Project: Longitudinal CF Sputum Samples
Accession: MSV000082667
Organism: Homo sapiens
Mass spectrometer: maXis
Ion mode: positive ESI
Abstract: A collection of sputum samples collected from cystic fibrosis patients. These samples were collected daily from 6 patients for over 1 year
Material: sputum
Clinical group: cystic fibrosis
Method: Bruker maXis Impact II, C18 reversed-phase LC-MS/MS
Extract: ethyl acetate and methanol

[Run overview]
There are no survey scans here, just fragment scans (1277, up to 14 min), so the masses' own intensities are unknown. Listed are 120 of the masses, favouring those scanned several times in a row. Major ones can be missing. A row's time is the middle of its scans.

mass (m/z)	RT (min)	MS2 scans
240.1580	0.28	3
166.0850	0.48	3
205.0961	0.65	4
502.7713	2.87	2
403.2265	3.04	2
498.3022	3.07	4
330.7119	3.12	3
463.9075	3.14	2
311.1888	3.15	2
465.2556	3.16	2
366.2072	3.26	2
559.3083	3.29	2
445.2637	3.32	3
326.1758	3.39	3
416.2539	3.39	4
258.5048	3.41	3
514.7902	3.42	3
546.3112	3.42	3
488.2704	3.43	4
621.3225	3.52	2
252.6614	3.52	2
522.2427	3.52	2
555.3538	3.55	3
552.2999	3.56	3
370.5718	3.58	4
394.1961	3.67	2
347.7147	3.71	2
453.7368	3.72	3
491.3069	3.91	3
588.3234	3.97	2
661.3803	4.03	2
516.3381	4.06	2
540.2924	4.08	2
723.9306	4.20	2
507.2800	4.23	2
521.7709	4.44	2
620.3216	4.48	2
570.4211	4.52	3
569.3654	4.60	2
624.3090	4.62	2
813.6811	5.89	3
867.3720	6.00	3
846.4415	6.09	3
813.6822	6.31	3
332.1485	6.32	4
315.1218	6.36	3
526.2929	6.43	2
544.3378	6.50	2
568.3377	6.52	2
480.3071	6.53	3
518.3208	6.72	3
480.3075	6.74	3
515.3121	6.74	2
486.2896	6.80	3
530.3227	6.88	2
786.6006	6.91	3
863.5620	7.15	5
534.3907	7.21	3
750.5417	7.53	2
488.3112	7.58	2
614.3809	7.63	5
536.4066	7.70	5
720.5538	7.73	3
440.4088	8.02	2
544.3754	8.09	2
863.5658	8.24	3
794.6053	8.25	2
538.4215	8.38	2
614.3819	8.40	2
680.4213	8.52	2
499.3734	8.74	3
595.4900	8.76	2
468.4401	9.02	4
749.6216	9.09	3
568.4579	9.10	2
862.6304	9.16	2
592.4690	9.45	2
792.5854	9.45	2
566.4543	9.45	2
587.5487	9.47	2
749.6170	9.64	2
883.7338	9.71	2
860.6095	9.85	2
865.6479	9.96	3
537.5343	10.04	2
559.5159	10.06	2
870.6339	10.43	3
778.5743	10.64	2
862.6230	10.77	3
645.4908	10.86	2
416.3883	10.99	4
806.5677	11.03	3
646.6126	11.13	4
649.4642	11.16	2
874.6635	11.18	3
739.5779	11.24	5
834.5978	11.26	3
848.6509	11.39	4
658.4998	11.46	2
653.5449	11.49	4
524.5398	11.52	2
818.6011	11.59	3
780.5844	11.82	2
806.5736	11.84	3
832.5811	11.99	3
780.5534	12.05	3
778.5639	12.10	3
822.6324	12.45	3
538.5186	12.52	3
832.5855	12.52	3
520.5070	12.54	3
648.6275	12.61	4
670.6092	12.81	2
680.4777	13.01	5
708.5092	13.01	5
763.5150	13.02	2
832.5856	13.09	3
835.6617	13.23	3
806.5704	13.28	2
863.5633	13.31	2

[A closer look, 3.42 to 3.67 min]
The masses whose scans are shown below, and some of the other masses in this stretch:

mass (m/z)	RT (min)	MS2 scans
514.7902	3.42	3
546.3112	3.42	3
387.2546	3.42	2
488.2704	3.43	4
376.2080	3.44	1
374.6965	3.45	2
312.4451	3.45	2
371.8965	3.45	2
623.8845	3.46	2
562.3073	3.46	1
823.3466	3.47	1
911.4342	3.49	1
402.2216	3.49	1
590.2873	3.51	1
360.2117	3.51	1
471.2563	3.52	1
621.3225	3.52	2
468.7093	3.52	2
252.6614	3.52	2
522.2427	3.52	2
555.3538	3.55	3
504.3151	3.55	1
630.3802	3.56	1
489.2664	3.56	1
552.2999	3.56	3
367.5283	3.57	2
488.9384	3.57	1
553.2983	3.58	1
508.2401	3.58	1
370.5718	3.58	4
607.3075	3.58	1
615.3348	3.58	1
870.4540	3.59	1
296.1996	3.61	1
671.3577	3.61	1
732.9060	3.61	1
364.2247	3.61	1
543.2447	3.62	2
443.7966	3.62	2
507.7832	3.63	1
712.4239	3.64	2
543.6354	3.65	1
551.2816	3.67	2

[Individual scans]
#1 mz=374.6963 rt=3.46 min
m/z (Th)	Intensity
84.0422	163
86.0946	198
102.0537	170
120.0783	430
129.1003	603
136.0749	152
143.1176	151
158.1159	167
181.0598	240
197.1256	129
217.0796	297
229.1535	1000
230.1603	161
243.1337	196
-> Low-mass fragments fit 143.1176 C7H15N2O+, 136.0749 C8H10NO+, 102.0537 C4H8NO2+. Possible markers: 136.0749 (tyrosine immonium).

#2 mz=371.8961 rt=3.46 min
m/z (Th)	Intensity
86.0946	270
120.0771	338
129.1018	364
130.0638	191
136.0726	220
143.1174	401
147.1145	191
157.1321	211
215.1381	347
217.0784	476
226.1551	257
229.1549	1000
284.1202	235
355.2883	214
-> Low-mass fragments fit 143.1174 C7H15N2O+, 130.0638 C9H8N+, 129.1018 C6H13N2O+. Possible markers: 130.0638 (indole methylene).

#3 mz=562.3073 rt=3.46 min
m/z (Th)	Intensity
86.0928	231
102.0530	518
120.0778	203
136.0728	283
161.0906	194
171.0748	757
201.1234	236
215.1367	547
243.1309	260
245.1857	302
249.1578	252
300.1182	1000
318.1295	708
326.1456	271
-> Tentative composition C24H44N5O10+. Estimated probability 0.72.
Peak assignments: 161.0906 = C6H13N2O3+; 171.0748 = C7H11N2O3+; 201.1234 = C12H15N3+•; 215.1367 = C10H19N2O3+; 245.1857 = C15H23N3+•; 249.1578 = C14H21N2O2+; 318.1295 = C14H22O8+•; 326.1456 = C15H22N2O6+•

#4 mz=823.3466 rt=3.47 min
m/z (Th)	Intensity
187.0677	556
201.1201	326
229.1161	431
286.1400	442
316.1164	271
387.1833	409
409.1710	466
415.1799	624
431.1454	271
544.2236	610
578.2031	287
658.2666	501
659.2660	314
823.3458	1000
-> C35H51N8O15+; most likely C35H50N8O15 as [M+H]+. No structure assigned. Estimated probability 0.74.
Possible structures for C35H50N8O15 [M+H]+ (probability): CC(C)CC(NC(=O)C(N)CC(=O)O)C(=O)NCC(=O)NC(CCC(=O)O)C(=O)NC(CCC(=O)O)C(=O)NC(CC(N)=O)C(=O)NC(Cc1ccccc1)C(=O)O (0.19); CC(C)CC(N)C(=O)NC(CC(=O)O)C(=O)NCC(=O)NC(CCC(=O)O)C(=O)NC(CCC(=O)O)C(=O)NC(CC(N)=O)C(=O)NC(Cc1ccccc1)C(=O)O (in silico) (0.03); other (0.78)
Peak assignments: 229.1161 = C10H17N2O4+; 823.3458 = C35H51N8O15+ precursor

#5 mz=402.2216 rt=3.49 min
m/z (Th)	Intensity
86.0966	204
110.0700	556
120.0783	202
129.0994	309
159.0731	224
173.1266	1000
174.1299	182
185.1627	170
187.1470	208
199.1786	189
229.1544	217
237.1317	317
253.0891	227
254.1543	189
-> Tentative composition C18H32N3O7+. This scan alone may not settle the call. Estimated probability 0.71.
Peak assignments: 86.0966 = C5H12N+; 110.0700 = C5H8N3+; 173.1266 = C8H17N2O2+; 185.1627 = C10H21N2O+; 187.1470 = C14H19+; 199.1786 = C11H23N2O+; 237.1317 = C10H21O6+

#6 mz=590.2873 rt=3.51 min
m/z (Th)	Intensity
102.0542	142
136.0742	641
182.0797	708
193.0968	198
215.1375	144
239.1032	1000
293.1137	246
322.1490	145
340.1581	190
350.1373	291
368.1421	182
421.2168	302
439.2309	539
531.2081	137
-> Low-mass fragments fit 102.0542 C4H8NO2+. Ranked ion formulas (unconfirmed): C31H45NO8P+ 0.08.

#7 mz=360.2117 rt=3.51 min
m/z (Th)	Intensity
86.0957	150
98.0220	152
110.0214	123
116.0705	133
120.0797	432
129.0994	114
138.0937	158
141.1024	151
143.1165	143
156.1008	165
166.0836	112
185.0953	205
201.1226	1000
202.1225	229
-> C16H30N3O6+; most likely C16H29N3O6 as [M+H]+. No structure assigned. This scan alone may not settle the call. Estimated probability 0.74.
Possible structures for C16H29N3O6 [M+H]+ (probability): Asp-Ile-Ile, CCC(C)C(NC(=O)C(NC(=O)C(N)CC(=O)O)C(C)CC)C(=O)O (0.07); Asp-Leu-Leu, CC(C)CC(NC(=O)C(CC(C)C)NC(=O)C(N)CC(=O)O)C(=O)O (0.07); Asp-Ile-Leu, CCC(C)C(NC(=O)C(N)CC(=O)O)C(=O)NC(CC(C)C)C(=O)O (0.07); Leu-Asp-Leu, CC(C)CC(N)C(=O)NC(CC(=O)O)C(=O)NC(CC(C)C)C(=O)O (0.05); Asp-Leu-Ile, CCC(C)C(NC(=O)C(CC(C)C)NC(=O)C(N)CC(=O)O)C(=O)O (0.04); other (0.70)
Peak assignments: 86.0957 = C5H12N+; 98.0220 = C4H4NO2+; 116.0705 = C5H10NO2+; 120.0797 = C8H10N+; 143.1165 = C7H15N2O+; 156.1008 = C8H14NO2+; 185.0953 = C13H13O+; 201.1226 = C9H17N2O3+

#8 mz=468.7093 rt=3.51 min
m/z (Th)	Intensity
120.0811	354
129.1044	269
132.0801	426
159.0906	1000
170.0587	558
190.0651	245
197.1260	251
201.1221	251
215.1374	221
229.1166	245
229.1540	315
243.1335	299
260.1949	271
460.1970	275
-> Low-mass fragments fit 159.0906 C10H11N2+, 132.0801 C9H10N+. Possible markers: 159.0906 (tryptophan immonium).

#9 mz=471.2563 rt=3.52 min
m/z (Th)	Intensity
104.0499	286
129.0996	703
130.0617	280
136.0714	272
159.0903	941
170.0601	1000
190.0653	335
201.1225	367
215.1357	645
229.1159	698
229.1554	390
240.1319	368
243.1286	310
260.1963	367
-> Tentative composition C20H35N6O7+. This spectrum alone may not be enough to confirm it. Estimated probability 0.58.
Possible structures for C20H34N6O7 [M+H]+ (probability): CC(C)CC(NC(=O)C(CCC(N)=O)NC(=O)C1CCCN1C(=O)C(N)CC(N)=O)C(=O)O (in silico) (0.06); CCC(C)C(NC(=O)C(CCC(N)=O)NC(=O)C1CCCN1C(=O)C(N)CC(N)=O)C(=O)O (in silico) (0.04); other (0.90)
Peak assignments: 136.0714 = C3H10N3O3+; 159.0903 = C10H11N2+; 201.1225 = C9H17N2O3+; 229.1159 = C10H17N2O4+; 229.1554 = C14H19N3+•; 240.1319 = C11H18N3O3+; 243.1286 = C6H19N4O6+

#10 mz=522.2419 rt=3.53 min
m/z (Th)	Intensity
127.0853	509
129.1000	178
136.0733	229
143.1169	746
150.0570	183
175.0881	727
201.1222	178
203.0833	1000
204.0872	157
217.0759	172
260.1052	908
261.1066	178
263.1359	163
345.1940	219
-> Tentative composition C21H40N5O6S2+. Estimated probability 0.69.
Peak assignments: 127.0853 = C6H11N2O+; 136.0733 = C6H8N4+•; 143.1169 = C7H15N2O+; 150.0570 = C5H12NO2S+; 175.0881 = C7H15N2OS+; 201.1222 = C9H17N2O3+; 263.1359 = C14H19N2O3+; 345.1940 = C15H29N4O3S+

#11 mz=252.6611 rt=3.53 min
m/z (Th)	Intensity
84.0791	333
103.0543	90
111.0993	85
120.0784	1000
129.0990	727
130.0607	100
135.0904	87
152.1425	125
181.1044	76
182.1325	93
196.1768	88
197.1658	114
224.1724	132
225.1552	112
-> Unassigned.

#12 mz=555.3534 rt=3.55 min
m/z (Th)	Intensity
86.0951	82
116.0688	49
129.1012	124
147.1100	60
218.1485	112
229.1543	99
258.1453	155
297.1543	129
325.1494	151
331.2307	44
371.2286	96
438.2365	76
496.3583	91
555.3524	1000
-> Low-mass fragments fit 116.0688 C5H10NO2+, 86.0951 C5H12N+. Possible markers: 86.0951 (leucine or isoleucine immonium).

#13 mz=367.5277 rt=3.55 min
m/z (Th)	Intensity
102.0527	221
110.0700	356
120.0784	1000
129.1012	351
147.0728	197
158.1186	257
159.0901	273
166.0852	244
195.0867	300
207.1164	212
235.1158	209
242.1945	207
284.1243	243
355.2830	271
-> Low-mass fragments fit 159.0901 C10H11N2+, 110.0700 C5H8N3+. Possible markers: 159.0901 (tryptophan immonium), 110.0700 (histidine immonium).

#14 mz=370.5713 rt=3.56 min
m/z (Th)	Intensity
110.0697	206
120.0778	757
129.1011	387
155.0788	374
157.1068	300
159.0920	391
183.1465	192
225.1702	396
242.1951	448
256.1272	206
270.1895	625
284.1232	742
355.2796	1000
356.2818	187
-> Low-mass fragments fit 157.1068 C6H13N4O+, 110.0697 C5H8N3+. Possible markers: 110.0697 (histidine immonium).

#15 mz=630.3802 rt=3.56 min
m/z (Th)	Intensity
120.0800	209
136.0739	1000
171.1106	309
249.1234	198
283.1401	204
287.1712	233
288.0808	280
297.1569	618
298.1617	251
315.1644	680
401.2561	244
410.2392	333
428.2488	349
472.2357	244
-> Tentative composition C28H52N7O9+. This scan alone may not settle the call. Estimated probability 0.73.
Possible structures for C28H51N7O9 [M+H]+ (probability): CCC(C)C(NC(=O)CNC(=O)C(N)CO)C(=O)NC(C)C(=O)NC(C(=O)NC(C)C(=O)NC(CC(C)C)C(=O)O)C(C)C (0.07); CCC(C)C(NC(=O)C(CC(C)C)NC(=O)C(CO)NC(=O)C(N)CC(N)=O)C(=O)NC(C(=O)NC(C)C(=O)O)C(C)CC (in silico) (0.05); other (0.88)
Peak assignments: 120.0800 = C8H10N+; 136.0739 = C8H10NO+; 171.1106 = C8H15N2O2+; 249.1234 = C16H15N3+•; 297.1569 = C18H21N2O2+; 315.1644 = C13H23N4O5+; 410.2392 = C21H34N2O6+•; 472.2357 = C20H34N5O8+

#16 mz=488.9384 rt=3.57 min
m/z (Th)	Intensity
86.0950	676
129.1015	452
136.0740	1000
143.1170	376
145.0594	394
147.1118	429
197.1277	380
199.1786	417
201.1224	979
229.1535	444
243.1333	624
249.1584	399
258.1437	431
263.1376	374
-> Low-mass fragments fit 145.0594 C5H9N2O3+, 143.1170 C7H15N2O+, 129.1015 C6H13N2O+, 86.0950 C5H12N+. Possible markers: 86.0950 (leucine or isoleucine immonium).

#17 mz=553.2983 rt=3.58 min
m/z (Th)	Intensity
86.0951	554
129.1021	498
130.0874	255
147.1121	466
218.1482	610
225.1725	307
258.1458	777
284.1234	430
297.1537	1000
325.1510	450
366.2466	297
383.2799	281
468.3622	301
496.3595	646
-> Low-mass fragments fit 129.1021 C6H13N2O+, 86.0951 C5H12N+. Possible markers: 86.0951 (leucine or isoleucine immonium).

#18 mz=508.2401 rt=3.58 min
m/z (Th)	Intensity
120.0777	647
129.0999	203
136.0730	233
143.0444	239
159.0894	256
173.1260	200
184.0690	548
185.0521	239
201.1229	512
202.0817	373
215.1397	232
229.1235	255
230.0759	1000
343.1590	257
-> C23H34N5O8+; most likely C23H33N5O8 as [M+H]+. No structure assigned. Estimated probability 0.87.
Possible structures for C23H33N5O8 [M+H]+ (probability): CC(C)CC(NC(=O)C(CC(=O)O)NC(=O)C(N)CC(N)=O)C(=O)NC(Cc1ccccc1)C(=O)O (in silico) (0.07); CCC(C)C(NC(=O)C(CC(=O)O)NC(=O)C(N)CC(N)=O)C(=O)NC(Cc1ccccc1)C(=O)O (in silico) (0.03); other (0.90)
Peak assignments: 136.0730 = C6H8N4+•; 143.0444 = C5H7N2O3+; 201.1229 = C9H17N2O3+; 215.1397 = C13H17N3+•; 230.0759 = C8H12N3O5+; 343.1590 = C14H23N4O6+

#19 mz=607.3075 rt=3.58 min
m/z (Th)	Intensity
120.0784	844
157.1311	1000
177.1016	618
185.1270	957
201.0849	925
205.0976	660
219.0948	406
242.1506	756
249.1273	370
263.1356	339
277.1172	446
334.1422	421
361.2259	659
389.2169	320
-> C28H43N6O9+; most likely C28H42N6O9 as [M+H]+. No structure assigned. Estimated probability 0.77.
Possible structures for C28H42N6O9 [M+H]+ (probability): CC(C)CC(NC(=O)C(C)N)C(=O)NCC(=O)NC(Cc1ccccc1)C(=O)NC(CCC(=O)O)C(=O)NC(C)C(=O)O (in silico) (0.11); other (0.89)
Peak assignments: 177.1016 = C10H13N2O+; 185.1270 = C9H17N2O2+; 201.0849 = C8H13N2O4+; 249.1273 = C7H17N6O4+; 361.2259 = C24H29N2O+

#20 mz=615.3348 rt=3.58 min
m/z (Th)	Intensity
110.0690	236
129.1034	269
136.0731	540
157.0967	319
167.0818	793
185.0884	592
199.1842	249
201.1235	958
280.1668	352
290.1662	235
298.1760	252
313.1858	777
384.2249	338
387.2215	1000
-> Tentative composition C27H47N6O10+. This scan alone may not settle the call. Estimated probability 0.70.
Peak assignments: 136.0731 = C6H8N4+•; 157.0967 = C7H13N2O2+; 185.0884 = C6H11N5O2+•; 201.1235 = C12H15N3+•; 280.1668 = C19H22NO+

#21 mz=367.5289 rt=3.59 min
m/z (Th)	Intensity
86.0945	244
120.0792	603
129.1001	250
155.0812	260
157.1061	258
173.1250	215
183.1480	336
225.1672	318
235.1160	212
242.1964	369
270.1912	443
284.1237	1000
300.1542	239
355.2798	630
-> Low-mass fragments fit 120.0792 C8H10N+. Possible markers: 120.0792 (phenylalanine immonium).

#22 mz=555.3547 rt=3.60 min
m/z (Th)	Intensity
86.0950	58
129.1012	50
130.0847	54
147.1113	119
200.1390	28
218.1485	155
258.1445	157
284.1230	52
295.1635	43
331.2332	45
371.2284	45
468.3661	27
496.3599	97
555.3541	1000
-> Low-mass fragments fit 147.1113 C6H15N2O2+, 86.0950 C5H12N+. Possible markers: 86.0950 (leucine or isoleucine immonium).

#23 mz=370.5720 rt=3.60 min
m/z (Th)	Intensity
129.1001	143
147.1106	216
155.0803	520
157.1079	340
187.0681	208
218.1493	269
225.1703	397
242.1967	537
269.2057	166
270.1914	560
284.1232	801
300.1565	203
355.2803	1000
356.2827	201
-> Unassigned.

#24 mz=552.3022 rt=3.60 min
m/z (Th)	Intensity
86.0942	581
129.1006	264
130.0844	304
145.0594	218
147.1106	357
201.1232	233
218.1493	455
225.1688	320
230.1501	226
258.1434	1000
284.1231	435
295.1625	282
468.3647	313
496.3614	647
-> Tentative composition C26H42N5O8+. Estimated probability 0.56.
Peak assignments: 129.1006 = C6H13N2O+; 130.0844 = C6H12NO2+; 145.0594 = C5H9N2O3+; 225.1688 = C11H21N4O+; 258.1434 = C11H20N3O4+; 295.1625 = C15H23N2O4+

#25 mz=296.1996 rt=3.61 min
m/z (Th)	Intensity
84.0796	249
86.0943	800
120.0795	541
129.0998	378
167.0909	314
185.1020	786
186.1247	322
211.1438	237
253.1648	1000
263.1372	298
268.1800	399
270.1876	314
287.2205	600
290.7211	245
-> Tentative composition C20H26NO+. This spectrum alone may not be enough to confirm it. Much of the strong signal is not assigned to this ion.

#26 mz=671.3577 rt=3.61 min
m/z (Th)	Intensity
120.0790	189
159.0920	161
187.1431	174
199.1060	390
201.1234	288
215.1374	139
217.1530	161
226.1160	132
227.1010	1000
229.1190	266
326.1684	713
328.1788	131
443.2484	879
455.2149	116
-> Low-mass fragments fit 120.0790 C8H10N+. Possible markers: 120.0790 (phenylalanine immonium).

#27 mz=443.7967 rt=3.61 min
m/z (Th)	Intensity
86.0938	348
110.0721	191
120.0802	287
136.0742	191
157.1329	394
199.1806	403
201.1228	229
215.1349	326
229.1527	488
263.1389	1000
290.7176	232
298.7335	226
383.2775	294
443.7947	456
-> Low-mass fragments fit 157.1329 C8H17N2O+, 120.0802 C8H10N+. Possible markers: 120.0802 (phenylalanine immonium).

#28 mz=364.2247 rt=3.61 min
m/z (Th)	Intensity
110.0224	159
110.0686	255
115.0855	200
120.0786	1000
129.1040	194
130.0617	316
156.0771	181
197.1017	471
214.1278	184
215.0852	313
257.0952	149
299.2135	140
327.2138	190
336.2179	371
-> Low-mass fragments fit 115.0855 C5H11N2O+, 110.0224 C5H4NO2+.

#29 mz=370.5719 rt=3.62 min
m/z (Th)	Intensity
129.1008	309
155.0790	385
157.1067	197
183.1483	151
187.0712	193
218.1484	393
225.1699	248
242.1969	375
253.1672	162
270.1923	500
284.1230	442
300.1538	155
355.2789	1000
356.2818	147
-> Low-mass fragments fit 157.1067 C6H13N4O+.

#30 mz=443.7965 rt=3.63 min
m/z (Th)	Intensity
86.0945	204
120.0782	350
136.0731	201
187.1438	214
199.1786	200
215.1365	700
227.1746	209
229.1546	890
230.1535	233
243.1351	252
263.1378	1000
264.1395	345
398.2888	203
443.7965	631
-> No confident match or formula.

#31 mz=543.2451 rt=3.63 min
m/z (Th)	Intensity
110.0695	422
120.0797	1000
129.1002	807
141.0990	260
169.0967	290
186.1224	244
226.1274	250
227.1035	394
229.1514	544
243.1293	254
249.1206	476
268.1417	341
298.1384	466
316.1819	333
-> C27H35N4O8+; most likely C27H34N4O8 as [M+H]+. No structure assigned. This scan alone may not settle the call. Estimated probability 0.73.
Peak assignments: 110.0695 = C5H8N3+; 120.0797 = C8H10N+; 129.1002 = C6H13N2O+; 169.0967 = C8H13N2O2+; 186.1224 = C8H16N3O2+; 226.1274 = C8H20NO6+; 243.1293 = C6H19N4O6+; 249.1206 = C13H17N2O3+; 268.1417 = C16H18N3O+; 298.1384 = C13H20N3O5+

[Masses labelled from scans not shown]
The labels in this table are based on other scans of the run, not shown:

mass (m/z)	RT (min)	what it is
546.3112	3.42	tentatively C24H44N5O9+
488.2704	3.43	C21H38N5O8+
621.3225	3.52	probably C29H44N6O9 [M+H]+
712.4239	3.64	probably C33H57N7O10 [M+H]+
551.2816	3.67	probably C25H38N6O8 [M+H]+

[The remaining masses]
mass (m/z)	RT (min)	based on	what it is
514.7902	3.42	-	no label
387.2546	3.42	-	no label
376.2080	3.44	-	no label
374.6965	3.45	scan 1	no label
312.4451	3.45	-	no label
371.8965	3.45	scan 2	no label
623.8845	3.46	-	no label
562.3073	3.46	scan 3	tentatively C24H44N5O10+
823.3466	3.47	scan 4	probably C35H50N8O15 [M+H]+
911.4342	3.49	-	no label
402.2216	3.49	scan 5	tentatively C18H32N3O7+
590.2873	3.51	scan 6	no label
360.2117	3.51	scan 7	probably C16H29N3O6 [M+H]+
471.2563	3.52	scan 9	tentatively C20H35N6O7+
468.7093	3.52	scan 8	no label
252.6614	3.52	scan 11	no label
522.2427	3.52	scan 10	tentatively C21H40N5O6S2+
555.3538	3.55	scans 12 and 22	no label
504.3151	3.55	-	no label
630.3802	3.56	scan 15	tentatively C28H52N7O9+
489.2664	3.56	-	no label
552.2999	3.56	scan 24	tentatively C26H42N5O8+
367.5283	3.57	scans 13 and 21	no label
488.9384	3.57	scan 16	no label
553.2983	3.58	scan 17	no label
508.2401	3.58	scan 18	probably C23H33N5O8 [M+H]+
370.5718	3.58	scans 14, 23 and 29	no label
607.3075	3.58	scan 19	probably C28H42N6O9 [M+H]+
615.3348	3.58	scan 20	tentatively C27H47N6O10+
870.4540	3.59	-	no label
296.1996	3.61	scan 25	tentatively C20H26NO+ (the spectrum may be mixed)
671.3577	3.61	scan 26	no label
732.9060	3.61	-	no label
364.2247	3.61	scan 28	no label
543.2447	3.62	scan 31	probably C27H34N4O8 [M+H]+
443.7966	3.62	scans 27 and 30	no label
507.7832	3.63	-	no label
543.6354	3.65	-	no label